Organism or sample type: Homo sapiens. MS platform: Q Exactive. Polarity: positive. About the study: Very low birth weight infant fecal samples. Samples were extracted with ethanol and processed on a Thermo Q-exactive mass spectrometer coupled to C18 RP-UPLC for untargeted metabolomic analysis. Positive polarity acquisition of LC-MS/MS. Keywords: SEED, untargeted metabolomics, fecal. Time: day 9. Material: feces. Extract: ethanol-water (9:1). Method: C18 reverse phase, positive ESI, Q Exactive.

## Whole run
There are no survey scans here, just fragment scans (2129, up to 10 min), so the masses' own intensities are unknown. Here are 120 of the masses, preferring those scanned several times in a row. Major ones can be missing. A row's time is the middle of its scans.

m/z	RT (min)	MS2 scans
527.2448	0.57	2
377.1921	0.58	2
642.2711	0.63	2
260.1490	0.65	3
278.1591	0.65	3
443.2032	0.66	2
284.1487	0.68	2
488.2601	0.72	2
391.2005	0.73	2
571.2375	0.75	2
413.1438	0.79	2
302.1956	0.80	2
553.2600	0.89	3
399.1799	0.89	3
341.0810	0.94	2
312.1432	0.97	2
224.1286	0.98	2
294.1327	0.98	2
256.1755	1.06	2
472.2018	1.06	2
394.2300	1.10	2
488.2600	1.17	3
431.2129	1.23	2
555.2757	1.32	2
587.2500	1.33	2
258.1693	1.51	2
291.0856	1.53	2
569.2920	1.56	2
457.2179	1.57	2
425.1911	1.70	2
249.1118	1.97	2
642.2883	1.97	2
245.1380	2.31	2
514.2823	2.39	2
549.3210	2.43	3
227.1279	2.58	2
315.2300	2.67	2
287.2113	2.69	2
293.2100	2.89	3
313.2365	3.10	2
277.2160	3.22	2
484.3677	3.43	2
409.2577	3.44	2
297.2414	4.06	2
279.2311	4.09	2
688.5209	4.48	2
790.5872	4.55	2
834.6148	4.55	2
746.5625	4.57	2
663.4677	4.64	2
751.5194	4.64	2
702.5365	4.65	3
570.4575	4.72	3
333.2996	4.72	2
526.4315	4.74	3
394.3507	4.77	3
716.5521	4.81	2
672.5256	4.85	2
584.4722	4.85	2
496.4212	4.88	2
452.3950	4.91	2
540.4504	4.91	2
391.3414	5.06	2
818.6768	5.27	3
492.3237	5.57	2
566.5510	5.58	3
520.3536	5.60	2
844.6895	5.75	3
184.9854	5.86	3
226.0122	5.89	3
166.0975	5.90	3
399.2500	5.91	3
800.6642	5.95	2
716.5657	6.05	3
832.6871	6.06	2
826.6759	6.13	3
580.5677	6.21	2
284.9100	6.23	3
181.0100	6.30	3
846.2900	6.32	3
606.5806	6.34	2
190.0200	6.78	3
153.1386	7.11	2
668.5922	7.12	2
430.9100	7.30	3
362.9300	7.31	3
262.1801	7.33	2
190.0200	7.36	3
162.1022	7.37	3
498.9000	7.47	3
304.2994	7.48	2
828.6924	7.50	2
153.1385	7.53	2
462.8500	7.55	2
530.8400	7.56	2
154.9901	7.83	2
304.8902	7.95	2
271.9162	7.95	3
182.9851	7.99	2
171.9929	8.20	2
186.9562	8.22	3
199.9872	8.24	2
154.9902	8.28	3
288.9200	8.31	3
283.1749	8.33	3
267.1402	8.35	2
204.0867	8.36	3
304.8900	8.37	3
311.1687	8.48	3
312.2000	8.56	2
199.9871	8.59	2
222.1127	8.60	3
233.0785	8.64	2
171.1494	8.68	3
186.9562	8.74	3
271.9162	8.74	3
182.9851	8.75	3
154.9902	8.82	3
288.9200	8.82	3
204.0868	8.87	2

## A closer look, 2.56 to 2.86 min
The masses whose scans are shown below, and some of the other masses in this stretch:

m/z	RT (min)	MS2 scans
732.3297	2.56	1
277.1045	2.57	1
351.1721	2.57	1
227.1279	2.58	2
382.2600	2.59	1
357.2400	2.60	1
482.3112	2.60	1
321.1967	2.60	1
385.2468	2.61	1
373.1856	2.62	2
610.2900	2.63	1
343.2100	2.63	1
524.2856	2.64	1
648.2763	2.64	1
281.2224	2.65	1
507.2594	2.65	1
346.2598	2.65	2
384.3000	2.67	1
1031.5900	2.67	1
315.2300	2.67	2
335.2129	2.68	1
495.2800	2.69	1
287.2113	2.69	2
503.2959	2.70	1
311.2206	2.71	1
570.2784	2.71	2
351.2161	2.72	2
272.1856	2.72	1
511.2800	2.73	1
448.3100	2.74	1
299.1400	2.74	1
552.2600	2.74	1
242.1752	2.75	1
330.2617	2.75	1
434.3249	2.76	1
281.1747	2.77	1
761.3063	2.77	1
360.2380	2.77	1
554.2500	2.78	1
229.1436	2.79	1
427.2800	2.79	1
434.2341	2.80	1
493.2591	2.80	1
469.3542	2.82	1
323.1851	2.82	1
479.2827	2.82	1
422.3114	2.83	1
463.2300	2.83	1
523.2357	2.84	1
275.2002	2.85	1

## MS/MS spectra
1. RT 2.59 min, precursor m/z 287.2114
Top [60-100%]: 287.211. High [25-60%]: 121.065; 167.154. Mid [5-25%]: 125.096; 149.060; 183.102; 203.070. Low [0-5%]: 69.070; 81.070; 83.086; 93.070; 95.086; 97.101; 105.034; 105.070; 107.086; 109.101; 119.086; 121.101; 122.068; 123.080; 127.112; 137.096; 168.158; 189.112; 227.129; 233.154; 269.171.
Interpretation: Tentative composition C18H27N2O+. Estimated probability 0.53.
Assigned peaks:
- 69.070 C5H9+
- 81.070 C6H9+
- 83.086 C6H11+
- 93.070 C7H9+ (loss of C11H18N2O)
- 95.086 C7H11+ (loss of C11H16N2O)
- 97.101 C7H13+ (loss of C11H14N2O)
- 105.034 C7H5O+ (loss of C11H22N2)
- 105.070 C8H9+ (loss of C10H18N2O)
- 107.086 C8H11+ (loss of C10H16N2O)
- 109.101 C8H13+ (loss of C10H14N2O)
- 119.086 C9H11+ (loss of C9H16N2O)
- 121.065 C8H9O+ (loss of C10H18N2)
- 121.101 C9H13+ (loss of C9H14N2O)
- 123.080 C8H11O+ (loss of C10H16N2)
- 125.096 C8H13O+ (loss of C10H14N2)
- 127.112 C8H15O+ (loss of C10H12N2)
- 137.096 C9H13O+ (loss of C9H14N2)
- 167.154 C10H19N2+ (loss of C8H8O)
- 287.211 C18H27N2O+ precursor

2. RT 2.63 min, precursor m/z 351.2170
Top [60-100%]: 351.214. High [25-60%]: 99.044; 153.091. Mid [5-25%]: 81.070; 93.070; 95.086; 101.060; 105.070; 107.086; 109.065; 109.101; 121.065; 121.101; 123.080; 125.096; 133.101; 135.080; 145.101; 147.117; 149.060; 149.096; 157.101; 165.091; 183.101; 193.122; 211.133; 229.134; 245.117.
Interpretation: Ion formula C20H31O5+; adduct and structure open. This scan alone may not settle the call. Estimated probability 0.96.
Assigned peaks:
- 81.070 C6H9+
- 93.070 C7H9+
- 95.086 C7H11+
- 99.044 C5H7O2+
- 101.060 C5H9O2+
- 105.070 C8H9+
- 107.086 C8H11+
- 109.065 C7H9O+
- 109.101 C8H13+
- 121.065 C8H9O+
- 121.101 C9H13+
- 123.080 C8H11O+
- 125.096 C8H13O+
- 133.101 C10H13+
- 135.080 C9H11O+
- 145.101 C11H13+
- 147.117 C11H15+
- 149.060 C9H9O2+
- 149.096 C10H13O+
- 153.091 C9H13O2+ (loss of C11H18O3)
- 157.101 C12H13+ (loss of C8H18O5)
- 165.091 C10H13O2+ (loss of C10H18O3)
- 183.101 C10H15O3+ (loss of C10H16O2)
- 193.122 C12H17O2+ (loss of C8H14O3)
- 211.133 C12H19O3+ (loss of C8H12O2)
- 351.214 C20H31O5+ precursor

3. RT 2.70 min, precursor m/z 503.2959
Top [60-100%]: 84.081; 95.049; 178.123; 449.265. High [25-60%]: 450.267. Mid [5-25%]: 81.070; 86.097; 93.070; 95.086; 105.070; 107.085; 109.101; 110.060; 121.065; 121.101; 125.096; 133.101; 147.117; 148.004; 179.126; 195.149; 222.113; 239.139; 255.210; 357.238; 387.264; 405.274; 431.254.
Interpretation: Losses from the precursor: 3 H2O to 449.265. Low-mass fragments fit 147.117 C11H15+, 133.101 C10H13+, 121.101 C9H13+, 109.101 C8H13+, 107.085 C8H11+, 105.070 C8H9+, 95.086 C7H11+, 93.070 C7H9+, 86.097 C5H12N+, 84.081 C5H10N+, 81.070 C6H9+. Formula candidates: C24H43N2O9+, score 0.17. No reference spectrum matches.

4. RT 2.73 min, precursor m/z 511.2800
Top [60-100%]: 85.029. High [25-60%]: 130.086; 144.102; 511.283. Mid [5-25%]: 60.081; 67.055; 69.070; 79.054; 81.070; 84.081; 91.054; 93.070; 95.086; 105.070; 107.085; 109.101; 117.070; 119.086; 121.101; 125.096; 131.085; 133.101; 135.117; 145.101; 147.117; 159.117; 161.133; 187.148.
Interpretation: Low-mass fragments fit 161.133 C12H17+, 159.117 C12H15+, 147.117 C11H15+, 145.101 C11H13+, 135.117 C10H15+, 133.101 C10H13+, 131.085 C10H11+, 121.101 C9H13+, 119.086 C9H11+, 117.070 C9H9+, 109.101 C8H13+, 107.085 C8H11+, 105.070 C8H9+, 95.086 C7H11+, 93.070 C7H9+, 91.054 C7H7+, 85.029 C4H5O2+, 84.081 C5H10N+, 81.070 C6H9+, 79.054 C6H7+, 69.070 C5H9+, 67.055 C5H7+, 60.081 C3H10N+. Formula candidates: C29H39N2O6+, score 0.15. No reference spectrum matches.

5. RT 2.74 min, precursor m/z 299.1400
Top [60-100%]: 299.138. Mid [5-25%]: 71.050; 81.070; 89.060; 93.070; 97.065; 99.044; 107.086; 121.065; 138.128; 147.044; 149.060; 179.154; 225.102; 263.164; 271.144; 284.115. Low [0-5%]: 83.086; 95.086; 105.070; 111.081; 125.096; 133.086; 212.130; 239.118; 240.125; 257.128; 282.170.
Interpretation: Tentative composition C17H19N2O3+. This scan alone may not settle the call. Estimated probability 0.69.
Assigned peaks:
- 71.050 C4H7O+
- 81.070 C6H9+
- 83.086 C6H11+
- 93.070 C7H9+
- 95.086 C7H11+
- 97.065 C6H9O+
- 99.044 C5H7O2+
- 105.070 C8H9+ (loss of C9H10N2O3)
- 107.086 C8H11+ (loss of C9H8N2O3)
- 111.081 C7H11O+ (loss of C10H8N2O2)
- 121.065 C8H9O+ (loss of C9H10N2O2)
- 125.096 C8H13O+ (loss of C9H6N2O2)
- 147.044 C9H7O2+ (loss of C8H12N2O)
- 149.060 C9H9O2+ (loss of C8H10N2O)
- 212.130 C14H16N2+•
- 225.102 C14H13N2O+ (loss of C3H6O2)
- 239.118 C15H15N2O+ (loss of C2H4O2)
- 240.125 C15H16N2O+•
- 257.128 C15H17N2O2+ (loss of C2H2O)
- 271.144 C16H19N2O2+ (loss of CO)
- 284.115 C16H16N2O3+•
- 299.138 C17H19N2O3+ precursor

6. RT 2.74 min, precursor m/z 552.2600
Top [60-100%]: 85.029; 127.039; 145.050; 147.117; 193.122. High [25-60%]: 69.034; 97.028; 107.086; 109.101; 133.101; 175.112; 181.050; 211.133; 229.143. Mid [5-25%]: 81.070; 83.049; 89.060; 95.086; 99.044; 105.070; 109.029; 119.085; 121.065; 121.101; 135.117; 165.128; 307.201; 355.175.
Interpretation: Tentative composition C26H43NNaO8S+. Another ion of the same compound would help confirm this. Estimated probability 0.68.
Assigned peaks:
- 69.034 C4H5O+
- 81.070 C6H9+
- 83.049 C5H7O+
- 85.029 C4H5O2+
- 89.060 C4H9O2+
- 95.086 C7H11+
- 97.028 C5H5O2+
- 99.044 C5H7O2+
- 105.070 C8H9+
- 107.086 C8H11+
- 109.029 C6H5O2+
- 109.101 C8H13+
- 119.085 C9H11+
- 121.065 C8H9O+
- 121.101 C9H13+
- 127.039 C6H7O3+
- 133.101 C10H13+
- 135.117 C10H15+
- 145.050 C6H9O4+
- 147.117 C11H15+
- 165.128 C11H17O+
- 175.112 C12H15O+
- 181.050 C9H9O4+
- 193.122 C12H17O2+
- 211.133 C12H19O3+
- 229.143 C12H21O4+
- 355.175 C18H27O7+ (loss of C8H16NNaOS)

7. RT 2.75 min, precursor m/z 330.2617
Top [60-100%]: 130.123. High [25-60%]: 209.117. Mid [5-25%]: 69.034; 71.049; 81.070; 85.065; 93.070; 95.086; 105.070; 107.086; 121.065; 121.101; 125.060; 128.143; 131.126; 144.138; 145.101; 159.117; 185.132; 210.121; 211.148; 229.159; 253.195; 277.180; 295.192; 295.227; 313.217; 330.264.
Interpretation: Tentative composition C18H36NO4+. This scan alone may not settle the call. Estimated probability 0.59.
Assigned peaks:
- 69.034 C4H5O+
- 71.049 C4H7O+
- 81.070 C6H9+
- 85.065 C5H9O+
- 93.070 C7H9+
- 95.086 C7H11+
- 105.070 C8H9+
- 107.086 C8H11+
- 121.065 C8H9O+
- 121.101 C9H13+
- 125.060 C7H9O2+
- 128.143 C8H18N+
- 130.123 C7H16NO+
- 144.138 C8H18NO+ (loss of C10H18O3)
- 145.101 C11H13+
- 159.117 C12H15+
- 295.227 C18H31O3+ (loss of H2O + NH3)
- 330.264 C18H36NO4+ precursor

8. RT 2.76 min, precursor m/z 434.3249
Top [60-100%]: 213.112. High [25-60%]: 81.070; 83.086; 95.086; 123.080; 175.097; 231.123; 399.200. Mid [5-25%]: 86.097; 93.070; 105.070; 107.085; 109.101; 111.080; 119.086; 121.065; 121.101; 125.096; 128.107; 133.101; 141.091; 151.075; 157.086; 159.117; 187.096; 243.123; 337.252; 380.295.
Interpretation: [M+H-H2O]+ of C26H45NO5; best candidate, uncertain: CC(CCC(=O)OCCN)C1CCC2C3C(O)CC4CC(O)CCC4(C)C3CC(O)C12C. Estimated probability 0.59. Likely class: Steroids and steroid derivatives. This scan alone may not settle the call.
Assigned peaks:
- 81.070 C6H9+
- 83.086 C6H11+
- 86.097 C5H12N+
- 93.070 C7H9+
- 95.086 C7H11+
- 105.070 C8H9+
- 107.085 C8H11+
- 109.101 C8H13+
- 111.080 C7H11O+
- 119.086 C9H11+
- 121.065 C8H9O+
- 121.101 C9H13+
- 123.080 C8H11O+
- 125.096 C8H13O+
- 128.107 C7H14NO+
- 133.101 C10H13+
- 141.091 C8H13O2+
- 151.075 C9H11O2+
- 157.086 C8H13O3+
- 159.117 C12H15+
- 175.097 C8H15O4+
- 187.096 C9H15O4+
- 213.112 C11H17O4+
- 337.252 C24H33O+
- 380.295 C26H38NO+ (loss of 3 H2O)
Ranked candidates for C26H45NO5 [M+H-H2O]+:
- CC(CCC(=O)OCCN)C1CCC2C3C(O)CC4CC(O)CCC4(C)C3CC(O)C12C (0.59)
- something else (0.41)

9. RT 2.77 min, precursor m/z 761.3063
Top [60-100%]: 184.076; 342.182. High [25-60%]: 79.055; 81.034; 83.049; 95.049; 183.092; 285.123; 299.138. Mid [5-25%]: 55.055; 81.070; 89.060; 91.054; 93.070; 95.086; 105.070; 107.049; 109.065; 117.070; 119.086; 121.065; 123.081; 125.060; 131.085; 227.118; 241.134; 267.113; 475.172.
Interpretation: Low-mass fragments fit 131.085 C10H11+, 119.086 C9H11+, 117.070 C9H9+, 105.070 C8H9+, 95.086 C7H11+, 93.070 C7H9+, 91.054 C7H7+, 89.060 C4H9O2+, 81.070 C6H9+, 79.055 C6H7+, 55.055 C4H7+. No confident formula. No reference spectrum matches.

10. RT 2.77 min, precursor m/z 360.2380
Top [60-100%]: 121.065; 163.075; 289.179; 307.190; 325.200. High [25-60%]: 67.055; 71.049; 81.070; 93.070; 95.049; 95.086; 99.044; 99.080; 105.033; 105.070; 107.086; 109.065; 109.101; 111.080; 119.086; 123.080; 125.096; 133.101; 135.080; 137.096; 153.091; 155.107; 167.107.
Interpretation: Tentative composition C18H34NO6+. Estimated probability 0.79.
Assigned peaks:
- 67.055 C5H7+
- 71.049 C4H7O+
- 81.070 C6H9+
- 93.070 C7H9+
- 95.049 C6H7O+
- 95.086 C7H11+
- 99.044 C5H7O2+
- 99.080 C6H11O+
- 105.033 C7H5O+
- 105.070 C8H9+
- 107.086 C8H11+
- 109.065 C7H9O+
- 109.101 C8H13+
- 111.080 C7H11O+
- 119.086 C9H11+
- 121.065 C8H9O+
- 123.080 C8H11O+
- 125.096 C8H13O+
- 133.101 C10H13+
- 135.080 C9H11O+
- 137.096 C9H13O+
- 153.091 C9H13O2+
- 155.107 C9H15O2+
- 163.075 C10H11O2+
- 167.107 C10H15O2+ (loss of C8H19NO4)
- 289.179 C18H25O3+
- 307.190 C18H27O4+ (loss of 2 H2O + NH3)
- 325.200 C18H29O5+ (loss of H2O + NH3)

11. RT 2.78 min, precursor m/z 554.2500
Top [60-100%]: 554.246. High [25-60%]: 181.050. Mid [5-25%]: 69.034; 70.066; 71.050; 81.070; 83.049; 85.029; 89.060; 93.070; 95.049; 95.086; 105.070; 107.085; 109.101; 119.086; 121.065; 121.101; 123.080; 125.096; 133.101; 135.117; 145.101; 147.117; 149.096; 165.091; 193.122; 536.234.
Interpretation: Low-mass fragments fit 149.096 C10H13O+, 147.117 C11H15+, 145.101 C11H13+, 135.117 C10H15+, 133.101 C10H13+, 121.101 C9H13+, 121.065 C8H9O+, 119.086 C9H11+, 109.101 C8H13+, 107.085 C8H11+, 105.070 C8H9+, 95.086 C7H11+, 93.070 C7H9+, 89.060 C4H9O2+, 85.029 C4H5O2+, 83.049 C5H7O+, 81.070 C6H9+, 71.050 C4H7O+, 70.066 C4H8N+, 69.034 C4H5O+. No confident formula. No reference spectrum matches.

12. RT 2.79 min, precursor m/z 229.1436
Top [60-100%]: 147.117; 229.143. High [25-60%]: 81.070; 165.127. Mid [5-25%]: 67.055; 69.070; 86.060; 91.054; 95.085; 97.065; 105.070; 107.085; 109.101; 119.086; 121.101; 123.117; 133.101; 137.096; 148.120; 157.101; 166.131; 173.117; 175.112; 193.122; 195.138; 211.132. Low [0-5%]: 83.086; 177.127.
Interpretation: Likely the lipid FA 12:2;O2 (C12H20O4, [M+H]+). Estimated probability 0.75.
Assigned peaks:
- 67.055 C5H7+ (loss of C7H14O4)
- 69.070 C5H9+ (loss of C7H12O4)
- 81.070 C6H9+ (loss of C6H12O4)
- 83.086 C6H11+ (loss of C6H10O4)
- 91.054 C7H7+
- 95.085 C7H11+ (loss of C5H10O4)
- 97.065 C6H9O+ (loss of C6H12O3)
- 105.070 C8H9+
- 107.085 C8H11+ (loss of C4H10O4)
- 109.101 C8H13+ (loss of C4H8O4)
- 119.086 C9H11+
- 121.101 C9H13+ (loss of C3H8O4)
- 123.117 C9H15+ (loss of C3H6O4)
- 133.101 C10H13+
- 137.096 C9H13O+ (loss of C3H8O3)
- 147.117 C11H15+
- 157.101 C12H13+
- 165.127 C11H17O+ (loss of CH2O2 + H2O)
- 173.117 C9H17O3+ (loss of C3H4O)
- 175.112 C12H15O+ (loss of 3 H2O)
- 193.122 C12H17O2+ (loss of 2 H2O)
- 211.132 C12H19O3+ (loss of H2O)
- 229.143 C12H21O4+ precursor

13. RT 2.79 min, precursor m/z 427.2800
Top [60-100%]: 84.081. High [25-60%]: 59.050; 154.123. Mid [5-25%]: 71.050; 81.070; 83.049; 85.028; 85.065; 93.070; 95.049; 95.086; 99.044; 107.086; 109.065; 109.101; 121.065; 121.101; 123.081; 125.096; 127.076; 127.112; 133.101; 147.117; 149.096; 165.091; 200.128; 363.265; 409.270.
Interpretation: Tentative composition C22H39N2O6+. Estimated probability 0.55.
Assigned peaks:
- 59.050 C3H7O+
- 71.050 C4H7O+
- 81.070 C6H9+
- 83.049 C5H7O+
- 84.081 C5H10N+
- 85.028 C4H5O2+
- 85.065 C5H9O+
- 93.070 C7H9+
- 95.049 C6H7O+
- 95.086 C7H11+
- 99.044 C5H7O2+
- 107.086 C8H11+
- 109.065 C7H9O+
- 109.101 C8H13+
- 121.065 C8H9O+
- 121.101 C9H13+
- 123.081 C8H11O+
- 125.096 C8H13O+
- 127.076 C7H11O2+
- 127.112 C8H15O+
- 133.101 C10H13+
- 147.117 C11H15+
- 149.096 C10H13O+
- 154.123 C9H16NO+
- 165.091 C10H13O2+
- 200.128 C10H18NO3+
- 363.265 C21H35N2O3+ (loss of CH2O2 + H2O)
- 409.270 C22H37N2O5+ (loss of H2O)

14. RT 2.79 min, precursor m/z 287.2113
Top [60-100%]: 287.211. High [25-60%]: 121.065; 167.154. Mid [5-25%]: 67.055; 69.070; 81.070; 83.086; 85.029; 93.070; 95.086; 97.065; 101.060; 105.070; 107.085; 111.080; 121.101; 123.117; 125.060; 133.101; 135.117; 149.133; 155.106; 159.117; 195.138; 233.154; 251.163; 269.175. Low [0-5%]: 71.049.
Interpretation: Low-mass fragments fit 167.154 C10H19N2+, 159.117 C12H15+, 149.133 C11H17+, 135.117 C10H15+, 133.101 C10H13+, 123.117 C9H15+, 121.101 C9H13+, 107.085 C8H11+, 105.070 C8H9+, 95.086 C7H11+, 93.070 C7H9+, 85.029 C4H5O2+, 83.086 C6H11+, 81.070 C6H9+, 71.049 C4H7O+, 69.070 C5H9+, 67.055 C5H7+. Formula candidates: C18H27N2O+, score 0.13. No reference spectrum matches.

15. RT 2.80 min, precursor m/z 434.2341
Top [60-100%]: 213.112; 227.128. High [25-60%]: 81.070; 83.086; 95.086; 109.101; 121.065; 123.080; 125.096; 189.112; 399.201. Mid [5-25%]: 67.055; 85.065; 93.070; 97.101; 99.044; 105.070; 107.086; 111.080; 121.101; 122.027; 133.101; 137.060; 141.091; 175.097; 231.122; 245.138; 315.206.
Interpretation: Tentative composition C24H36NO4S+. This scan alone may not settle the call. Estimated probability 0.68.
Assigned peaks:
- 67.055 C5H7+
- 81.070 C6H9+
- 83.086 C6H11+
- 85.065 C5H9O+
- 93.070 C7H9+
- 95.086 C7H11+
- 97.101 C7H13+
- 99.044 C5H7O2+
- 105.070 C8H9+
- 107.086 C8H11+
- 109.101 C8H13+
- 111.080 C7H11O+
- 121.065 C8H9O+
- 121.101 C9H13+
- 122.027 C3H8NO2S+
- 123.080 C8H11O+
- 125.096 C8H13O+
- 133.101 C10H13+
- 137.060 C8H9O2+
- 141.091 C8H13O2+
- 175.097 C8H15O4+
- 189.112 C9H17O4+
- 213.112 C11H17O4+
- 227.128 C12H19O4+
- 399.201 C24H31O3S+ (loss of H2O + NH3)
Ranked candidates for C24H35NO4S [M+H]+:
- CC(=O)C1CCC2C3CCC4CC5(CCC4(C)C3C(=O)CC12C)NC(C(=O)O)CS5 (0.08)
- CC(=O)C1CCC2C3CCC4=CC(=O)CC(SCC(N)C(=O)O)C4(C)C3CCC12C (in silico) (0.04)
- something else (0.88)

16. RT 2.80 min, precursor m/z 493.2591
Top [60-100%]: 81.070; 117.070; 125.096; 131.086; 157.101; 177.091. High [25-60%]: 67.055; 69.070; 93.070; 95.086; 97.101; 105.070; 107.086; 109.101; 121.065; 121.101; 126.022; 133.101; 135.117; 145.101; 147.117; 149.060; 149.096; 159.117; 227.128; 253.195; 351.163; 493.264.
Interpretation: Formula candidates: C30H37O6+, score 0.80. If C30H37O6+: fragments: 253.195 C19H25+, 227.128 C12H19O4+, 177.091 C11H13O2+, 159.117 C12H15+, 157.101 C12H13+, 149.096 C10H13O+, 149.060 C9H9O2+, 147.117 C11H15+, 145.101 C11H13+, 135.117 C10H15+, 133.101 C10H13+, 131.086 C10H11+, 125.096 C8H13O+, 121.101 C9H13+, 121.065 C8H9O+, 117.070 C9H9+, 109.101 C8H13+, 107.086 C8H11+, 105.070 C8H9+, 97.101 C7H13+, 95.086 C7H11+, 93.070 C7H9+, 81.070 C6H9+, 69.070 C5H9+, 67.055 C5H7+. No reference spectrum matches. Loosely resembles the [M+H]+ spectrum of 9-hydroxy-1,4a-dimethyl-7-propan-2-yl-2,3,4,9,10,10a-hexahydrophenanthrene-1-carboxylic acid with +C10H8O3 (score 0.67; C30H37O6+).

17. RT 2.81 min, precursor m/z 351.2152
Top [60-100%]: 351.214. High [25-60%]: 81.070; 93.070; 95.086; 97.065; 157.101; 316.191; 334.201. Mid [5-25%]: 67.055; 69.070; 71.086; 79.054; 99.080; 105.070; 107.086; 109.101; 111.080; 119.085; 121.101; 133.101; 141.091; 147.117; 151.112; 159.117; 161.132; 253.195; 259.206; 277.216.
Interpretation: Tentative composition C20H31O5+. This scan alone may not settle the call. Estimated probability 0.75.
Assigned peaks:
- 67.055 C5H7+
- 69.070 C5H9+
- 71.086 C5H11+
- 79.054 C6H7+
- 81.070 C6H9+
- 93.070 C7H9+
- 95.086 C7H11+
- 97.065 C6H9O+
- 99.080 C6H11O+
- 105.070 C8H9+
- 107.086 C8H11+
- 109.101 C8H13+
- 111.080 C7H11O+
- 119.085 C9H11+
- 121.101 C9H13+
- 133.101 C10H13+
- 141.091 C8H13O2+
- 147.117 C11H15+
- 151.112 C10H15O+
- 157.101 C12H13+ (loss of C8H18O5)
- 159.117 C12H15+ (loss of C8H16O5)
- 161.132 C12H17+ (loss of C8H14O5)
- 253.195 C19H25+
- 259.206 C18H27O+ (loss of C2H4O4)
- 277.216 C18H29O2+ (loss of C2H2O3)
- 351.214 C20H31O5+ precursor

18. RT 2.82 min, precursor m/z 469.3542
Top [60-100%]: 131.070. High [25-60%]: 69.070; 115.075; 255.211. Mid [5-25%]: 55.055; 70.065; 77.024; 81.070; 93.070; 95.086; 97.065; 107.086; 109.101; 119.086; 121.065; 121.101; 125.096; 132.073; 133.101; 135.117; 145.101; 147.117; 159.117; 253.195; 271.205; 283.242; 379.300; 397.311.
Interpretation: Low-mass fragments fit 159.117 C12H15+, 147.117 C11H15+, 145.101 C11H13+, 135.117 C10H15+, 133.101 C10H13+, 121.101 C9H13+, 119.086 C9H11+, 109.101 C8H13+, 107.086 C8H11+, 95.086 C7H11+, 93.070 C7H9+, 81.070 C6H9+, 77.024 C2H5O3+, 70.065 C4H8N+, 69.070 C5H9+, 55.055 C4H7+. No confident formula. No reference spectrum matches.

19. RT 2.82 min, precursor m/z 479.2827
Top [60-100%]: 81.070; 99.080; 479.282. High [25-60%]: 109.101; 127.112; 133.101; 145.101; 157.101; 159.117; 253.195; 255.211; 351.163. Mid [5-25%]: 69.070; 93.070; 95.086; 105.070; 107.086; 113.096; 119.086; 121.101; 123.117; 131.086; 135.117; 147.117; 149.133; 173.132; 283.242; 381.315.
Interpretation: Tentative composition C27H43O5S+. Estimated probability 0.56.
Assigned peaks:
- 69.070 C5H9+
- 81.070 C6H9+
- 93.070 C7H9+
- 95.086 C7H11+
- 99.080 C6H11O+
- 105.070 C8H9+
- 107.086 C8H11+
- 109.101 C8H13+
- 113.096 C7H13O+
- 119.086 C9H11+
- 121.101 C9H13+
- 123.117 C9H15+
- 127.112 C8H15O+
- 131.086 C10H11+
- 133.101 C10H13+
- 135.117 C10H15+
- 145.101 C11H13+
- 147.117 C11H15+
- 149.133 C11H17+
- 157.101 C12H13+
- 159.117 C12H15+
- 173.132 C13H17+
- 253.195 C19H25+
- 255.211 C19H27+
- 283.242 C21H31+ (loss of C6H12O5S)
- 351.163 C19H27O4S+ (loss of C8H16O)
- 381.315 C27H41O+ (loss of H2O4S)
- 479.282 C27H43O5S+ precursor

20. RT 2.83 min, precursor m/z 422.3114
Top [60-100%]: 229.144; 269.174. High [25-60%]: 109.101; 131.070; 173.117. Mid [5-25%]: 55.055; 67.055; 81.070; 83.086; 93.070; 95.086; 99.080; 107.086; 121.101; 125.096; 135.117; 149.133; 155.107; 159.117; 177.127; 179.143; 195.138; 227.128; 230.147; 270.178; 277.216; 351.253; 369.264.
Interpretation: Likely the lipid MG 18:1;O3 (C21H40O7, [M+NH4]+). Estimated probability 0.73.
Assigned peaks:
- 55.055 C4H7+
- 67.055 C5H7+
- 81.070 C6H9+
- 83.086 C6H11+
- 93.070 C7H9+
- 95.086 C7H11+
- 99.080 C6H11O+
- 107.086 C8H11+
- 109.101 C8H13+
- 121.101 C9H13+
- 125.096 C8H13O+
- 131.070 C6H11O3+
- 135.117 C10H15+
- 149.133 C11H17+
- 155.107 C9H15O2+
- 159.117 C12H15+
- 173.117 C9H17O3+
- 177.127 C12H17O+
- 179.143 C12H19O+
- 195.138 C12H19O2+
- 227.128 C12H19O4+
- 229.144 C12H21O4+
- 277.216 C18H29O2+
- 351.253 C21H35O4+
- 369.264 C21H37O5+ (loss of 2 H2O + NH3)

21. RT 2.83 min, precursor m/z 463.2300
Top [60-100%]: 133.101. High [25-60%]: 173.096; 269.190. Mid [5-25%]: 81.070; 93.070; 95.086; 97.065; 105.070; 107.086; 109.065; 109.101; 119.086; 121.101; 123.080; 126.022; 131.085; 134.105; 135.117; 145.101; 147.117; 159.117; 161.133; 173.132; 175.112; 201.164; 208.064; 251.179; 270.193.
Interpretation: Ion C25H35O8+, likely [M+H]+ of C25H34O8; structure open. Estimated probability 0.88.
Assigned peaks:
- 81.070 C6H9+
- 93.070 C7H9+
- 95.086 C7H11+
- 97.065 C6H9O+
- 105.070 C8H9+
- 107.086 C8H11+
- 109.065 C7H9O+
- 109.101 C8H13+
- 119.086 C9H11+
- 121.101 C9H13+
- 123.080 C8H11O+
- 131.085 C10H11+
- 133.101 C10H13+
- 135.117 C10H15+
- 145.101 C11H13+
- 147.117 C11H15+
- 159.117 C12H15+
- 161.133 C12H17+
- 173.096 C12H13O+
- 173.132 C13H17+
- 175.112 C12H15O+
- 201.164 C15H21+
- 251.179 C19H23+
- 269.190 C19H25O+ (loss of C6H10O7)
Ranked candidates for C25H34O8 [M+H]+:
- 6-dehydrotestosterone 17-glucosiduronic acid, CC12CCC(=O)C=C1C=CC1C2CCC2(C)C(OC3OC(C(=O)O)C(O)C(O)C3O)CCC12 (0.47)
- CC(=O)OC1CCC2C3CCC4=CC(=O)CCC4(C)C3C(OC(=O)CCOC(=O)O)CC12C (0.05)
- CC12CCC3C(CC=C4C=C(OC5OC(C(=O)O)C(O)C(O)C5O)CCC43C)C1CCC2=O (0.04)
- something else (0.44)

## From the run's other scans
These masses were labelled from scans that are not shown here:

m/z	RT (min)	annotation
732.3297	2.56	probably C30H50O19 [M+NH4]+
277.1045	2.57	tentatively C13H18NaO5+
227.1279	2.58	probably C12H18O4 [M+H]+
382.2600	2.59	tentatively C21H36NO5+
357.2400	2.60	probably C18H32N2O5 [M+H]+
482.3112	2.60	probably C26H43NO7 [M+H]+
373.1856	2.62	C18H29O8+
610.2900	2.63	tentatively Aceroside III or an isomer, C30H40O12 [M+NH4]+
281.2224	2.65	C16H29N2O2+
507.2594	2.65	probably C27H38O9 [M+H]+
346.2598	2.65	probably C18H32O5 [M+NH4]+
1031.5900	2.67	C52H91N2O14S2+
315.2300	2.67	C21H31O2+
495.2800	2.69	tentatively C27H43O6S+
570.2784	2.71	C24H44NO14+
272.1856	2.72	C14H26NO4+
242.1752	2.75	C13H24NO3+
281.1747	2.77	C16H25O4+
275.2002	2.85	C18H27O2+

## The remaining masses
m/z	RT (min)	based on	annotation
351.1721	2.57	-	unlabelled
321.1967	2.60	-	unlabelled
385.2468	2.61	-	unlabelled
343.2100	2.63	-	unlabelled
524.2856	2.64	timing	probably [M+NH4]+ of the molecule that gives 507.2594 (C27H38O9)
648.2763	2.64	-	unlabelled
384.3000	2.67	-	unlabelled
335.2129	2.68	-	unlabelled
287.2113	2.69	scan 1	tentatively C18H27N2O+
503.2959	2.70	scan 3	unlabelled
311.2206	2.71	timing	probably [M+H-H2O]+ of the molecule that gives 346.2598 (C18H32O5)
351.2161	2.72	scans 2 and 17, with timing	probably C20H31O5+, though it may just be [M+Na]+ of the molecule that gives 346.2598 (C18H32O5)
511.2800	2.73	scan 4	unlabelled
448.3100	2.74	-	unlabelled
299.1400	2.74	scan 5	tentatively C17H19N2O3+
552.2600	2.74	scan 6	tentatively C26H43NNaO8S+
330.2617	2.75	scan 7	tentatively C18H36NO4+
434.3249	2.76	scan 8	tentatively CC(CCC(=O)OCCN)C1CCC2C3C(O)CC4CC(O)CCC4(C)C3CC(O)C12C, C26H45NO5 [M+H-H2O]+
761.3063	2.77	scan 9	unlabelled
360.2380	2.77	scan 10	tentatively C18H34NO6+
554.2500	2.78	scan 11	unlabelled
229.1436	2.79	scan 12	likely FA 12:2;O2, C12H20O4 [M+H]+
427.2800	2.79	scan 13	tentatively C22H39N2O6+
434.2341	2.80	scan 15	tentatively C24H36NO4S+
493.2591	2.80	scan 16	unlabelled
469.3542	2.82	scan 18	unlabelled
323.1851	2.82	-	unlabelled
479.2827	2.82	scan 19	tentatively C27H43O5S+
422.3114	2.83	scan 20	likely MG 18:1;O3, C21H40O7 [M+NH4]+
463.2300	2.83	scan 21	probably C25H34O8 [M+H]+
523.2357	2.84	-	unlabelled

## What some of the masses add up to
- At 2.65 min, 2 masses probably come from one molecule, C27H38O9: 507.2594 [M+H]+ and 524.2856 [M+NH4]+.
- At 2.65 min, 2 masses probably come from one molecule, C18H32O5: 346.2598 [M+NH4]+ and 311.2206 [M+H-H2O]+.